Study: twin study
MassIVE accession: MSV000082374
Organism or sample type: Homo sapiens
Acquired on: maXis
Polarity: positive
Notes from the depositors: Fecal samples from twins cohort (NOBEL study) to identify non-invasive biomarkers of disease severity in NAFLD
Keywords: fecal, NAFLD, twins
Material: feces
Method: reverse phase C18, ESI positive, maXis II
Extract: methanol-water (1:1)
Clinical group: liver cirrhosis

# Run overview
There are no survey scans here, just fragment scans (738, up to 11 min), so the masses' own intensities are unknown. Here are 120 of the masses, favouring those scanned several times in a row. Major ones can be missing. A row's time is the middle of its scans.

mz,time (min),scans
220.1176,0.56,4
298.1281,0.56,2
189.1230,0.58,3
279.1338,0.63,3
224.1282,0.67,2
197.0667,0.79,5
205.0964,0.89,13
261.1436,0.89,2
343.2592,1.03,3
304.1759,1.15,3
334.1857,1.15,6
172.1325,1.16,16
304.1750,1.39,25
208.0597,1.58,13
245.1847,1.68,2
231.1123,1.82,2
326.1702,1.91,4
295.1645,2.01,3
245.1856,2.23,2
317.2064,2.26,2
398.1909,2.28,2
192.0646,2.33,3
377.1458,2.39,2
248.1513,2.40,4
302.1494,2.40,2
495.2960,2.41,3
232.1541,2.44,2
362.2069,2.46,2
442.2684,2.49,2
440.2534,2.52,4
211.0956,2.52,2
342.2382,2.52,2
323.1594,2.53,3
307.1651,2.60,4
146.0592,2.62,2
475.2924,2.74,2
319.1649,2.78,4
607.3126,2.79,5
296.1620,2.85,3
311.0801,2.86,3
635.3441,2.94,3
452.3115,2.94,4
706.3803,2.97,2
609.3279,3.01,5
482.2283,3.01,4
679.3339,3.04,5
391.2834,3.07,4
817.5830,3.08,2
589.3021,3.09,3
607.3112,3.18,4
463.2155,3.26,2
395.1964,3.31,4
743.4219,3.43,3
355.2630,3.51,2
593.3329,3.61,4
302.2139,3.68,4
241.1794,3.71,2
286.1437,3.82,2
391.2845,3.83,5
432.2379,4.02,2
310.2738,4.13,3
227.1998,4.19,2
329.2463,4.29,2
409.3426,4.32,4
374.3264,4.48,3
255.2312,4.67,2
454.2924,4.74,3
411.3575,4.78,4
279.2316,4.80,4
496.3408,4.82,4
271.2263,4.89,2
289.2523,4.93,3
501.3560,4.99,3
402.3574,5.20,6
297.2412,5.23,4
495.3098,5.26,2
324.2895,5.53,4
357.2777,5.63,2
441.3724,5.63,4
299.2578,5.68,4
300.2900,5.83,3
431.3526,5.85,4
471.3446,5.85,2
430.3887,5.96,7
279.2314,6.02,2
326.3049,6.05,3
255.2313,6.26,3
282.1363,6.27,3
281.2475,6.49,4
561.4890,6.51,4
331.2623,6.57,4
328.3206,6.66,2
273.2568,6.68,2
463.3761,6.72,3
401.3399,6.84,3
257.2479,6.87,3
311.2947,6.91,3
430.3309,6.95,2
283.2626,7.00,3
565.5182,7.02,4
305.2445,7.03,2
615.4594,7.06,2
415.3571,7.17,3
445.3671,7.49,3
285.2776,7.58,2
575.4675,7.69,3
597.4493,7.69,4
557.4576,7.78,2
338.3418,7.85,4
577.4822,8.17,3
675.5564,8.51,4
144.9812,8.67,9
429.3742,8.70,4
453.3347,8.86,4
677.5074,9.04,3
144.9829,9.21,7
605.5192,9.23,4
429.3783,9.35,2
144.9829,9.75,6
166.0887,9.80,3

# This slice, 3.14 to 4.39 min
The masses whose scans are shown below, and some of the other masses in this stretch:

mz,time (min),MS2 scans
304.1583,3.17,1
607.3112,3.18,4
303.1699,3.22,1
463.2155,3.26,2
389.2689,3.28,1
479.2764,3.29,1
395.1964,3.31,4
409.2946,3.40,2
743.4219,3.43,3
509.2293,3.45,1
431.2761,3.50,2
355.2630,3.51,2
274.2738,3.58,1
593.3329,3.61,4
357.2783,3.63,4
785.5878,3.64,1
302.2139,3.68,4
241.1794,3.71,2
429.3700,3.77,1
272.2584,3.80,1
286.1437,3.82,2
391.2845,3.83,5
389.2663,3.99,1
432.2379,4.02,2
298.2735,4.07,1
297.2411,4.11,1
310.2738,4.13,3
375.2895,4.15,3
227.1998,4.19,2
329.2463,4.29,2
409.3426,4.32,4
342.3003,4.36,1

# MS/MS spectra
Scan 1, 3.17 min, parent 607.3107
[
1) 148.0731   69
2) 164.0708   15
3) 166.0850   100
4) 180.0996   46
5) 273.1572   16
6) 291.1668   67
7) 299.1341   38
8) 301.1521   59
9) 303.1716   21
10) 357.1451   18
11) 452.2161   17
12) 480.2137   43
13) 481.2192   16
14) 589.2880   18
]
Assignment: Ion C33H43N4O7+, likely [M+H]+ of C33H42N4O7; structure open. A better scan would help confirm this. (p = 0.76)

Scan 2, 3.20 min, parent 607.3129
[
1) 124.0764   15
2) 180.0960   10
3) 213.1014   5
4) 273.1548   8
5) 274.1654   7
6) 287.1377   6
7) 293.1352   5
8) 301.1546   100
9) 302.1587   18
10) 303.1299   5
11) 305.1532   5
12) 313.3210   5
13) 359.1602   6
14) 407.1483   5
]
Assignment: Ion formula probably C33H43N4O7+. (p = 0.87) Likely class: Tetrapyrroles and derivatives. A better scan would help confirm this.

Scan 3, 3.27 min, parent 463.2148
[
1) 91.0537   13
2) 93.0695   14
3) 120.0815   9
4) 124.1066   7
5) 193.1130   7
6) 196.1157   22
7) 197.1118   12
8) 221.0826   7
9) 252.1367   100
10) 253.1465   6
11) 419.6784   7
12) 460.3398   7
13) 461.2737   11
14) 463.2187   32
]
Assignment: [M+H]+ of C28H31ClN2O2; best candidate, uncertain: desmethyl loperamide, CNC(=O)C(CCN1CCC(O)(c2ccc(Cl)cc2)CC1)(c1ccccc1)c1ccccc1. (p = 0.56).
Chance of each structure for C28H31ClN2O2 [M+H]+: desmethyl loperamide, CNC(=O)C(CCN1CCC(O)(c2ccc(Cl)cc2)CC1)(c1ccccc1)c1ccccc1 56% | something else 44%

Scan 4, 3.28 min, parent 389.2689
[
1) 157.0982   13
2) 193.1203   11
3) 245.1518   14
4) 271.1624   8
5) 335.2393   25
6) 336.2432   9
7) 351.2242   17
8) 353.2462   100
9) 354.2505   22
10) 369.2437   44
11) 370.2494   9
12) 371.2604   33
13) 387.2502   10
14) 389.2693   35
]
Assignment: Mass differences fit 2 H2O to 353.2462. [M+H-H2O]+ of C24H38O5; a weak lead is 7-Ketodeoxycholic acid, CC(CCC(=O)O)C1CCC2C3C(=O)CC4CC(O)CCC4(C)C3CC(O)C12C or something close to it.

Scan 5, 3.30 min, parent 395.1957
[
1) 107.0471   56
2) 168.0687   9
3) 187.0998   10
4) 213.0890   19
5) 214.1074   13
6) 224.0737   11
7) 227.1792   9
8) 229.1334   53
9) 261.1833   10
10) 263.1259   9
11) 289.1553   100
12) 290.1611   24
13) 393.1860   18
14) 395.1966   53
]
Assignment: Ion formula probably C23H27N2O4+. (p = 0.56).
Chance of each structure for C23H26N2O4 [M+H]+: COc1ccc(C2=NN(Cc3ccc(O)cc3)C(=O)C3CCCCC23)cc1OC 10% | COc1ccc(C2=NN(Cc3ccccc3O)C(=O)C3CCCCC23)cc1OC 6% | something else 84%

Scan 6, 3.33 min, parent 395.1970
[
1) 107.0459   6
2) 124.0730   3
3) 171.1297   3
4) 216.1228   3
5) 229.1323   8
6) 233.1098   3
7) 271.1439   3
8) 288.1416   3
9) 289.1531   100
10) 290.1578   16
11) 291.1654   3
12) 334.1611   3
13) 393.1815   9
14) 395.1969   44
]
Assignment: Ion formula probably C23H27N2O4+. (p = 0.55)

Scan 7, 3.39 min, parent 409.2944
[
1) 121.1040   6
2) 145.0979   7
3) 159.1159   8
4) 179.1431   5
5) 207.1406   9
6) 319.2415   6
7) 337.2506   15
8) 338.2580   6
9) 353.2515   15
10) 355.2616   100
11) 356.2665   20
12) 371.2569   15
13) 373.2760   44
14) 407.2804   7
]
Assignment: Mass differences fit 3 H2O to 355.2616. Likely Muricholic acid, CC(CCC(=O)O)C1CCC2C3C(O)C(O)C4CC(O)CCC4(C)C3CCC12C or a close isomer (C24H40O5, [M+H]+). (p = 0.76).
Chance of each structure for C24H40O5 [M+H]+: Muricholic acid, CC(CCC(=O)O)C1CCC2C3C(O)C(O)C4CC(O)CCC4(C)C3CCC12C 17% | 3alpha,11beta,12beta-Trihydroxy-5beta-cholan-24-oic Acid, CC(CCC(=O)O)C1CCC2C3CCC4CC(O)CCC4(C)C3C(O)C(O)C12C 4% | 3beta,5alpha,6beta-Trihydroxycholan-24-oic Acid, CC(CCC(=O)O)C1CCC2C3CC(O)C4(O)CC(O)CCC4(C)C3CCC12C 3% | something else 76%

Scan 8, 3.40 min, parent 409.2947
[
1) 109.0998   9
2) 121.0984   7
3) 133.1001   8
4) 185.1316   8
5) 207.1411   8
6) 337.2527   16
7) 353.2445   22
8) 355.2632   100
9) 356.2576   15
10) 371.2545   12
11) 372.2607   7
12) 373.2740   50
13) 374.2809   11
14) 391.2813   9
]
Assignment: Mass differences fit 2 H2O to 373.2740, 3 H2O to 355.2632. Likely Muricholic acid, CC(CCC(=O)O)C1CCC2C3C(O)C(O)C4CC(O)CCC4(C)C3CCC12C or a close isomer (C24H40O5, [M+H]+). (p = 0.77).
Chance of each structure for C24H40O5 [M+H]+: Muricholic acid, CC(CCC(=O)O)C1CCC2C3C(O)C(O)C4CC(O)CCC4(C)C3CCC12C 17% | 3alpha,11beta,12beta-Trihydroxy-5beta-cholan-24-oic Acid, CC(CCC(=O)O)C1CCC2C3CCC4CC(O)CCC4(C)C3C(O)C(O)C12C 4% | 3beta,5alpha,6beta-Trihydroxycholan-24-oic Acid, CC(CCC(=O)O)C1CCC2C3CC(O)C4(O)CC(O)CCC4(C)C3CCC12C 3% | something else 76%

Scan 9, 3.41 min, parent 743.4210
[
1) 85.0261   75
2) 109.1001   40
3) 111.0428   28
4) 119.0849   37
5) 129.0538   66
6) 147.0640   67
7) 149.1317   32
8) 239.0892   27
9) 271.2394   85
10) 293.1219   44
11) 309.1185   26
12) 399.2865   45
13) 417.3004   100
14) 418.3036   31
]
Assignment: Ion C38H63O14+, likely [M+H]+ of C38H62O14; structure open. (p = 0.73) Likely class: Prenol lipids.

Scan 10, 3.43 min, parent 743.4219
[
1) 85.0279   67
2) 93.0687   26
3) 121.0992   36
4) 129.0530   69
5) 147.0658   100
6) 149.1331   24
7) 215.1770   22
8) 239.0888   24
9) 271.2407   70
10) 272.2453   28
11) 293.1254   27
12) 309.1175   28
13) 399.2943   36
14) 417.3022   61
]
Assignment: Ion C38H63O14+, likely [M+H]+ of C38H62O14; structure open. (p = 0.74)

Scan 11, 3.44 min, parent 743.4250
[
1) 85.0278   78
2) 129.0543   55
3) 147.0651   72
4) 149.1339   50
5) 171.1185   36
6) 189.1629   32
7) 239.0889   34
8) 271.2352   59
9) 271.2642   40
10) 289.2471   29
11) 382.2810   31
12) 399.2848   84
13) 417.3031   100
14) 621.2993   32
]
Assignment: Ion C38H63O14+, likely [M+H]+ of C38H62O14; structure open. A better scan would help confirm this. (p = 0.71)

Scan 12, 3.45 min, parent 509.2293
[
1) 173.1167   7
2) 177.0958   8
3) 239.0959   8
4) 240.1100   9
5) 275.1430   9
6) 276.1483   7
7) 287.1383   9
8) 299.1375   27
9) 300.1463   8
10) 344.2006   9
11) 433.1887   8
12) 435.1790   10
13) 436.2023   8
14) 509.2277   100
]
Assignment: No formula scored well. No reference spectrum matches.

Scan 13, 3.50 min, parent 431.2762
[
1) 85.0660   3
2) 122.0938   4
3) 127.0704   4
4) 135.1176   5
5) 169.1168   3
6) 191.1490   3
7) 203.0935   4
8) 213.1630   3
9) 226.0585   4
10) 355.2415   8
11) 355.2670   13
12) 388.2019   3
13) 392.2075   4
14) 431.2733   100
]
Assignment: Ion formula probably C24H40NaO5+. This ion alone may not settle the call.

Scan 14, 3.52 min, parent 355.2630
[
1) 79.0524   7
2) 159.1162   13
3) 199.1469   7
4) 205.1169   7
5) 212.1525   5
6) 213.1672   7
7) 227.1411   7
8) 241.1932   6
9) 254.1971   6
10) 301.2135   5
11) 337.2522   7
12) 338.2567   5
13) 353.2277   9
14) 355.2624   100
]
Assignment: Mass differences fit H2O to 337.2522. Ion formula probably C24H35O2+.

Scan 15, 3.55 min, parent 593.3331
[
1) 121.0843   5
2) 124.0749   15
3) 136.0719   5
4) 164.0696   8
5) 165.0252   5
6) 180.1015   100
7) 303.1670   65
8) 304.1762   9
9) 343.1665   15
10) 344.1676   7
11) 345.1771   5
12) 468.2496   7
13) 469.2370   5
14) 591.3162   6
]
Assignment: [M+H]+ of C33H44N4O6; best candidate, uncertain: Urobilinogen, CCC1=C(C)C(Cc2[nH]c(Cc3[nH]c(CC4NC(=O)C(C)=C4CC)c(C)c3CCC(=O)O)c(CCC(=O)O)c2C)NC1=O. (p = 0.68).
Chance of each structure for C33H44N4O6 [M+H]+: Urobilinogen, CCC1=C(C)C(Cc2[nH]c(Cc3[nH]c(CC4NC(=O)C(C)=C4CC)c(C)c3CCC(=O)O)c(CCC(=O)O)c2C)NC1=O 68% | CCC1=C(C)C(Cc2[nH]c(Cc3[nH]c(CC4NC(=O)C(CC)=C4C)c(C)c3CCC(=O)O)c(CCC(=O)O)c2C)NC1=O 6% | something else 26%

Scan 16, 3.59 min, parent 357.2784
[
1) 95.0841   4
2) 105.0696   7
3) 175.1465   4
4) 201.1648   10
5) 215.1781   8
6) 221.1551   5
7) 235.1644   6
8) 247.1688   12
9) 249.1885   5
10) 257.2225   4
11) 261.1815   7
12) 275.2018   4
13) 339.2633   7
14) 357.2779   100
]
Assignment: Ion formula probably C24H37O2+. (p = 0.86)

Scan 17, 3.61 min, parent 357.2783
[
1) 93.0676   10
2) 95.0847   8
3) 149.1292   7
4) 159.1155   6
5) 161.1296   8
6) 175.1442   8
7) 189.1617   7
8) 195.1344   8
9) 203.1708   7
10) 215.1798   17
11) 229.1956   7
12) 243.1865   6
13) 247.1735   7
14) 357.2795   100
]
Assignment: Ion formula C24H37O2+; adduct and structure open.

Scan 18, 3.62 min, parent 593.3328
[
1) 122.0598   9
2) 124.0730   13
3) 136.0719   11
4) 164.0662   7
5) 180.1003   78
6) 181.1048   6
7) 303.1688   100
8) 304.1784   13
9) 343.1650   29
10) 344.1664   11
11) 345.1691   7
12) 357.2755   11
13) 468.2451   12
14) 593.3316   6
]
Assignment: [M+H]+ of C33H44N4O6; best candidate, uncertain: Urobilinogen, CCC1=C(C)C(Cc2[nH]c(Cc3[nH]c(CC4NC(=O)C(C)=C4CC)c(C)c3CCC(=O)O)c(CCC(=O)O)c2C)NC1=O. (p = 0.66).
Chance of each structure for C33H44N4O6 [M+H]+: Urobilinogen, CCC1=C(C)C(Cc2[nH]c(Cc3[nH]c(CC4NC(=O)C(C)=C4CC)c(C)c3CCC(=O)O)c(CCC(=O)O)c2C)NC1=O 66% | CCC1=C(C)C(Cc2[nH]c(Cc3[nH]c(CC4NC(=O)C(CC)=C4C)c(C)c3CCC(=O)O)c(CCC(=O)O)c2C)NC1=O 6% | something else 28%

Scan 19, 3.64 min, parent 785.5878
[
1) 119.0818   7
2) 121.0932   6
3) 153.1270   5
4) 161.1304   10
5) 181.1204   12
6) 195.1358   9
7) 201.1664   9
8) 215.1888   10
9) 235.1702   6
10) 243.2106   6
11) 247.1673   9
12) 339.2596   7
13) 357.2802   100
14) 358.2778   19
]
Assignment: Ion formula probably C48H81O8+. (p = 0.84)

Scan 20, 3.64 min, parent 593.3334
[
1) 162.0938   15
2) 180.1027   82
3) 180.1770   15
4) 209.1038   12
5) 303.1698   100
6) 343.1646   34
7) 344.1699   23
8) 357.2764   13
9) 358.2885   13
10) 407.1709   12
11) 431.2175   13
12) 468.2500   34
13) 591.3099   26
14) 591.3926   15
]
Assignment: Ion C33H45N4O6+, likely [M+H]+ of C33H44N4O6; structure open. (p = 0.88). Likely class: Tetrapyrroles and derivatives.
Chance of each structure for C33H44N4O6 [M+H]+: Urobilinogen, CCC1=C(C)C(Cc2[nH]c(Cc3[nH]c(CC4NC(=O)C(C)=C4CC)c(C)c3CCC(=O)O)c(CCC(=O)O)c2C)NC1=O 46% | CCC1=C(C)C(Cc2[nH]c(Cc3[nH]c(CC4NC(=O)C(CC)=C4C)c(C)c3CCC(=O)O)c(CCC(=O)O)c2C)NC1=O 5% | CCC1=C(C)C(Cc2[nH]c(Cc3[nH]c(C=C4NC(=O)C(C)C4CC)c(C)c3CCC(=O)O)c(CCC(=O)O)c2C)NC1=O 3% | something else 46%

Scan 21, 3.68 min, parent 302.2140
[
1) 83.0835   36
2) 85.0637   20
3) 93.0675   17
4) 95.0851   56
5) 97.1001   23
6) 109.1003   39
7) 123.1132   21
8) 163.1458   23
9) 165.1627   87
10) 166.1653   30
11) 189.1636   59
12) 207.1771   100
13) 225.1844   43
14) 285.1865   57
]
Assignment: Mass differences fit NH3 to 285.1865. Ion formula C16H32NO2S+; adduct and structure open. (p = 0.97)

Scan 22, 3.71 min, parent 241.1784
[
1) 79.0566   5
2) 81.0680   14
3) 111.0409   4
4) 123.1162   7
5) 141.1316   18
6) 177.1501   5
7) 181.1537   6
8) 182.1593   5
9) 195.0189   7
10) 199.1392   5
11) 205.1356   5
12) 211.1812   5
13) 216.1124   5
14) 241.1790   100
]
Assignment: Ion formula C14H25O3+; adduct and structure open. A better scan would help confirm this.

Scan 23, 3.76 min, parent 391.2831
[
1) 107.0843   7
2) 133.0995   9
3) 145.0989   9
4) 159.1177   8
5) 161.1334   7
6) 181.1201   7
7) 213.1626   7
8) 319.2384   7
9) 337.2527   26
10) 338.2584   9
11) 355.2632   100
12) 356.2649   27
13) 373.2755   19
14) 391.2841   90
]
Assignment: Ion formula C24H39O4+; adduct and structure open. (p = 1.00)

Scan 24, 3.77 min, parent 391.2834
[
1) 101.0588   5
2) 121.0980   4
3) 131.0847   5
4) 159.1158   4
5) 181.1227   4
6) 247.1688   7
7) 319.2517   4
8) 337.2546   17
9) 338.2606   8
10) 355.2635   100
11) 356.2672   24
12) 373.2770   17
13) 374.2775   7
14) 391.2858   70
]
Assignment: Mass differences fit 2 H2O to 355.2635. Likely cholic acid, CC(CCC(=O)O)C1CCC2C3C(O)CC4CC(O)CCC4(C)C3CC(O)C12C or a close isomer (C24H40O5, [M+H-H2O]+). (p = 0.73). Likely class: Steroids and steroid derivatives.
Chance of each structure: cholic acid, CC(CCC(=O)O)C1CCC2C3C(O)CC4CC(O)CCC4(C)C3CC(O)C12C as [M+H-H2O]+ 35% | CC(CCC(=O)O)C1CCC2C3CCC4CC(O)CCC4(C)C34OC4CC12C as [M+H]+ 4% | 3beta-Hydroxy-11-oxo-5beta-cholan-24-oic Acid, CC(CCC(=O)O)C1CCC2C3CCC4CC(O)CCC4(C)C3C(=O)CC12C as [M+H]+ 4% | CC(CCC(=O)O)C1CCC2C3C(O)CC4CC(O)CCC4(C)C3C(O)CC12C as [M+H-H2O]+ 4% | 3alpha,12alpha,15alpha-Trihydroxy-5beta-cholan-24-oic Acid, CC(CCC(=O)O)C1CC(O)C2C3CCC4CC(O)CCC4(C)C3CC(O)C12C as [M+H-H2O]+ 4% | something else 49%

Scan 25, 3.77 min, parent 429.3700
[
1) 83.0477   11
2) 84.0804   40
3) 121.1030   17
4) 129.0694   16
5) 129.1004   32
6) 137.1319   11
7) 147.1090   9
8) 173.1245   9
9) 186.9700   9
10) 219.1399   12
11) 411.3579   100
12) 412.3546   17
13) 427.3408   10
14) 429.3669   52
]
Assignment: Mass differences fit H2O to 411.3579. Ion formula probably C24H49N2O4+. A better scan would help confirm this. (p = 0.83)

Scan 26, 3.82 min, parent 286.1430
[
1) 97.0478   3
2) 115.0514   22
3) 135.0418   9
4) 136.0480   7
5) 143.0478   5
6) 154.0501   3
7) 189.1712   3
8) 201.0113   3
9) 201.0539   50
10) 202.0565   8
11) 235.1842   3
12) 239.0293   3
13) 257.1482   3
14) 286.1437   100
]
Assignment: Ion formula C17H20NO3+; adduct and structure open. (p = 0.98) Likely class: Benzodioxoles. A better scan would help confirm this.

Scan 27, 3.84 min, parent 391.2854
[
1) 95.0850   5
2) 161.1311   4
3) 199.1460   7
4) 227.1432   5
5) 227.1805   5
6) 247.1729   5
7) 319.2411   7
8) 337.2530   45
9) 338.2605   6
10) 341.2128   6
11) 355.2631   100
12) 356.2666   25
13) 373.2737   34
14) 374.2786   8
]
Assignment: Mass differences fit H2O to 373.2737, 2 H2O to 355.2631, 3 H2O to 337.2530. Likely cholic acid, CC(CCC(=O)O)C1CCC2C3C(O)CC4CC(O)CCC4(C)C3CC(O)C12C or a close isomer (C24H40O5, [M+H-H2O]+). (p = 0.73) Likely class: Steroids and steroid derivatives.

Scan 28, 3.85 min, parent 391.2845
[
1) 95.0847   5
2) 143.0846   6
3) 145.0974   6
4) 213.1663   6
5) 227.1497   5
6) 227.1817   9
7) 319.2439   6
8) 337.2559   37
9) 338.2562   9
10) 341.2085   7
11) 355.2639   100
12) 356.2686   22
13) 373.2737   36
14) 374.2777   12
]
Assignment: Mass differences fit H2O to 373.2737, 2 H2O to 355.2639. Likely cholic acid, CC(CCC(=O)O)C1CCC2C3C(O)CC4CC(O)CCC4(C)C3CC(O)C12C or a close isomer (C24H40O5, [M+H-H2O]+). (p = 0.72) Likely class: Steroids and steroid derivatives.

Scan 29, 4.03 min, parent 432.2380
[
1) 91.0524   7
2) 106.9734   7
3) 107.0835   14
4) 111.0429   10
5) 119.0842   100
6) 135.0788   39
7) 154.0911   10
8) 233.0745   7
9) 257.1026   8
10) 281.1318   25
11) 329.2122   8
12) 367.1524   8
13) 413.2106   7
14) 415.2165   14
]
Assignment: Ion formula probably C24H34NO6+. A better scan would help confirm this. (p = 0.83)

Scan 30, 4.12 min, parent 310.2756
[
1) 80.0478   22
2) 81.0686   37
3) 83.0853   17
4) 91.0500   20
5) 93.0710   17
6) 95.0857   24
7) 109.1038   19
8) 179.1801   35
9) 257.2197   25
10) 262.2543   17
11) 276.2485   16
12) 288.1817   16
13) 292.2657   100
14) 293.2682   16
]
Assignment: Mass differences fit H2O to 292.2657. Ion formula probably C19H36NO2+.

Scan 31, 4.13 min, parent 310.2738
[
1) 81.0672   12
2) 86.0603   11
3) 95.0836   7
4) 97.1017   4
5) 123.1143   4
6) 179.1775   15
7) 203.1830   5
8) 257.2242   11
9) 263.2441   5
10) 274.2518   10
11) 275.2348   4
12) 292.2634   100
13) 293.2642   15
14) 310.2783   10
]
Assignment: Ion formula C19H36NO2+; adduct and structure open. (p = 1.00)

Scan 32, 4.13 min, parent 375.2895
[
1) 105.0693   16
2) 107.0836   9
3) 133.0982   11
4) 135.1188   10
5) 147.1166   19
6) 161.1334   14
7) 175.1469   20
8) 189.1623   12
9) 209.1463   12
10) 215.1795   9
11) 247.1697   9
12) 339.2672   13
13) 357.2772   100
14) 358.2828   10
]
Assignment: Ion formula C24H39O3+; adduct and structure open. (p = 0.99) Likely class: Steroids and steroid derivatives.

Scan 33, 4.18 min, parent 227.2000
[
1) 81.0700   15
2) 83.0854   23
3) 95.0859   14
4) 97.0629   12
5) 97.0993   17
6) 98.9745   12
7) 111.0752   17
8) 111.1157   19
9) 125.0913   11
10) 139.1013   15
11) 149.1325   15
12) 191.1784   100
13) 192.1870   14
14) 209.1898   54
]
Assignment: Ion formula C14H27O2+; adduct and structure open. (p = 1.00). Likely class: Lactones.
Chance of each structure for C14H26O2 [M+H]+: delta-Tetradecalactone, CCCCCCCCCC1CCCC(=O)O1 34% | gamma-Tetradecalactone, CCCCCCCCCCC1CCC(=O)O1 5% | something else 61%

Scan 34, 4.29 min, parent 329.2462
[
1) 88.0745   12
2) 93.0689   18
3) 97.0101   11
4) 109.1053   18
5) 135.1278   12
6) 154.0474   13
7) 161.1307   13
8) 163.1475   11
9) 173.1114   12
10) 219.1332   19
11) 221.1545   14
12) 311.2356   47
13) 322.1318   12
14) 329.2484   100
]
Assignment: Mass differences fit H2O to 311.2356. Ion formula C22H33O2+; adduct and structure open.

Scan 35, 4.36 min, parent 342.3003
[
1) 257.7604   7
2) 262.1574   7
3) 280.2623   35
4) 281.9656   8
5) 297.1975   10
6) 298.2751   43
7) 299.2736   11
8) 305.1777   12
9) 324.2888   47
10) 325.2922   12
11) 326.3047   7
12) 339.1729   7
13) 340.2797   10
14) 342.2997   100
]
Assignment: Mass differences fit H2O to 324.2888. Ion formula probably C20H40NO3+.

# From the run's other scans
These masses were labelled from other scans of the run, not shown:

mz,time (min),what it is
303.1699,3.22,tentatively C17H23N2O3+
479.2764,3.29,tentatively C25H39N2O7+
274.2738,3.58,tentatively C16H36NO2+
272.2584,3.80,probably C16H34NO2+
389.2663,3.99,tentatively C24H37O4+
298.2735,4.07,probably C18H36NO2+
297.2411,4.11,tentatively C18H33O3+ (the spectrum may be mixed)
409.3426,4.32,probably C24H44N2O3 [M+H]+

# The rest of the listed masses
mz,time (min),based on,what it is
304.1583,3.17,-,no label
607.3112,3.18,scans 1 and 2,probably C33H42N4O7 [M+H]+
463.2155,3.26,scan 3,"tentatively desmethyl loperamide, C28H31ClN2O2 [M+H]+"
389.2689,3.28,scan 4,"tentatively 7-Ketodeoxycholic acid or an isomer, C24H38O5 [M+H-H2O]+"
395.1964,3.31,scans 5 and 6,tentatively C23H27N2O4+
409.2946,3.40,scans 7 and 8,"likely Muricholic acid or an isomer, C24H40O5 [M+H]+"
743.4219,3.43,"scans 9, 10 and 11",probably C38H62O14 [M+H]+
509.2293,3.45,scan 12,no label
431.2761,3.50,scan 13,tentatively C24H40NaO5+
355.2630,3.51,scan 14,tentatively C24H35O2+
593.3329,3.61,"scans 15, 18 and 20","tentatively Urobilinogen, C33H44N4O6 [M+H]+"
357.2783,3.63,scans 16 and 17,tentatively C24H37O2+
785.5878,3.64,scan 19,tentatively C48H81O8+
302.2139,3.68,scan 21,C16H32NO2S+
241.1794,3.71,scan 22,probably C14H25O3+
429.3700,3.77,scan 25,tentatively C24H49N2O4+
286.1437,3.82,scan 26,probably C17H20NO3+
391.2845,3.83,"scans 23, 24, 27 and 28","likely cholic acid or an isomer, C24H40O5 [M+H-H2O]+"
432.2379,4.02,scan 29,tentatively C24H34NO6+
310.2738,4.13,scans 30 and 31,tentatively C19H36NO2+
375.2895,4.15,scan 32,C24H39O3+
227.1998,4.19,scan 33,C14H27O2+
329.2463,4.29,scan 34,probably C22H33O2+
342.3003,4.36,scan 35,tentatively C20H40NO3+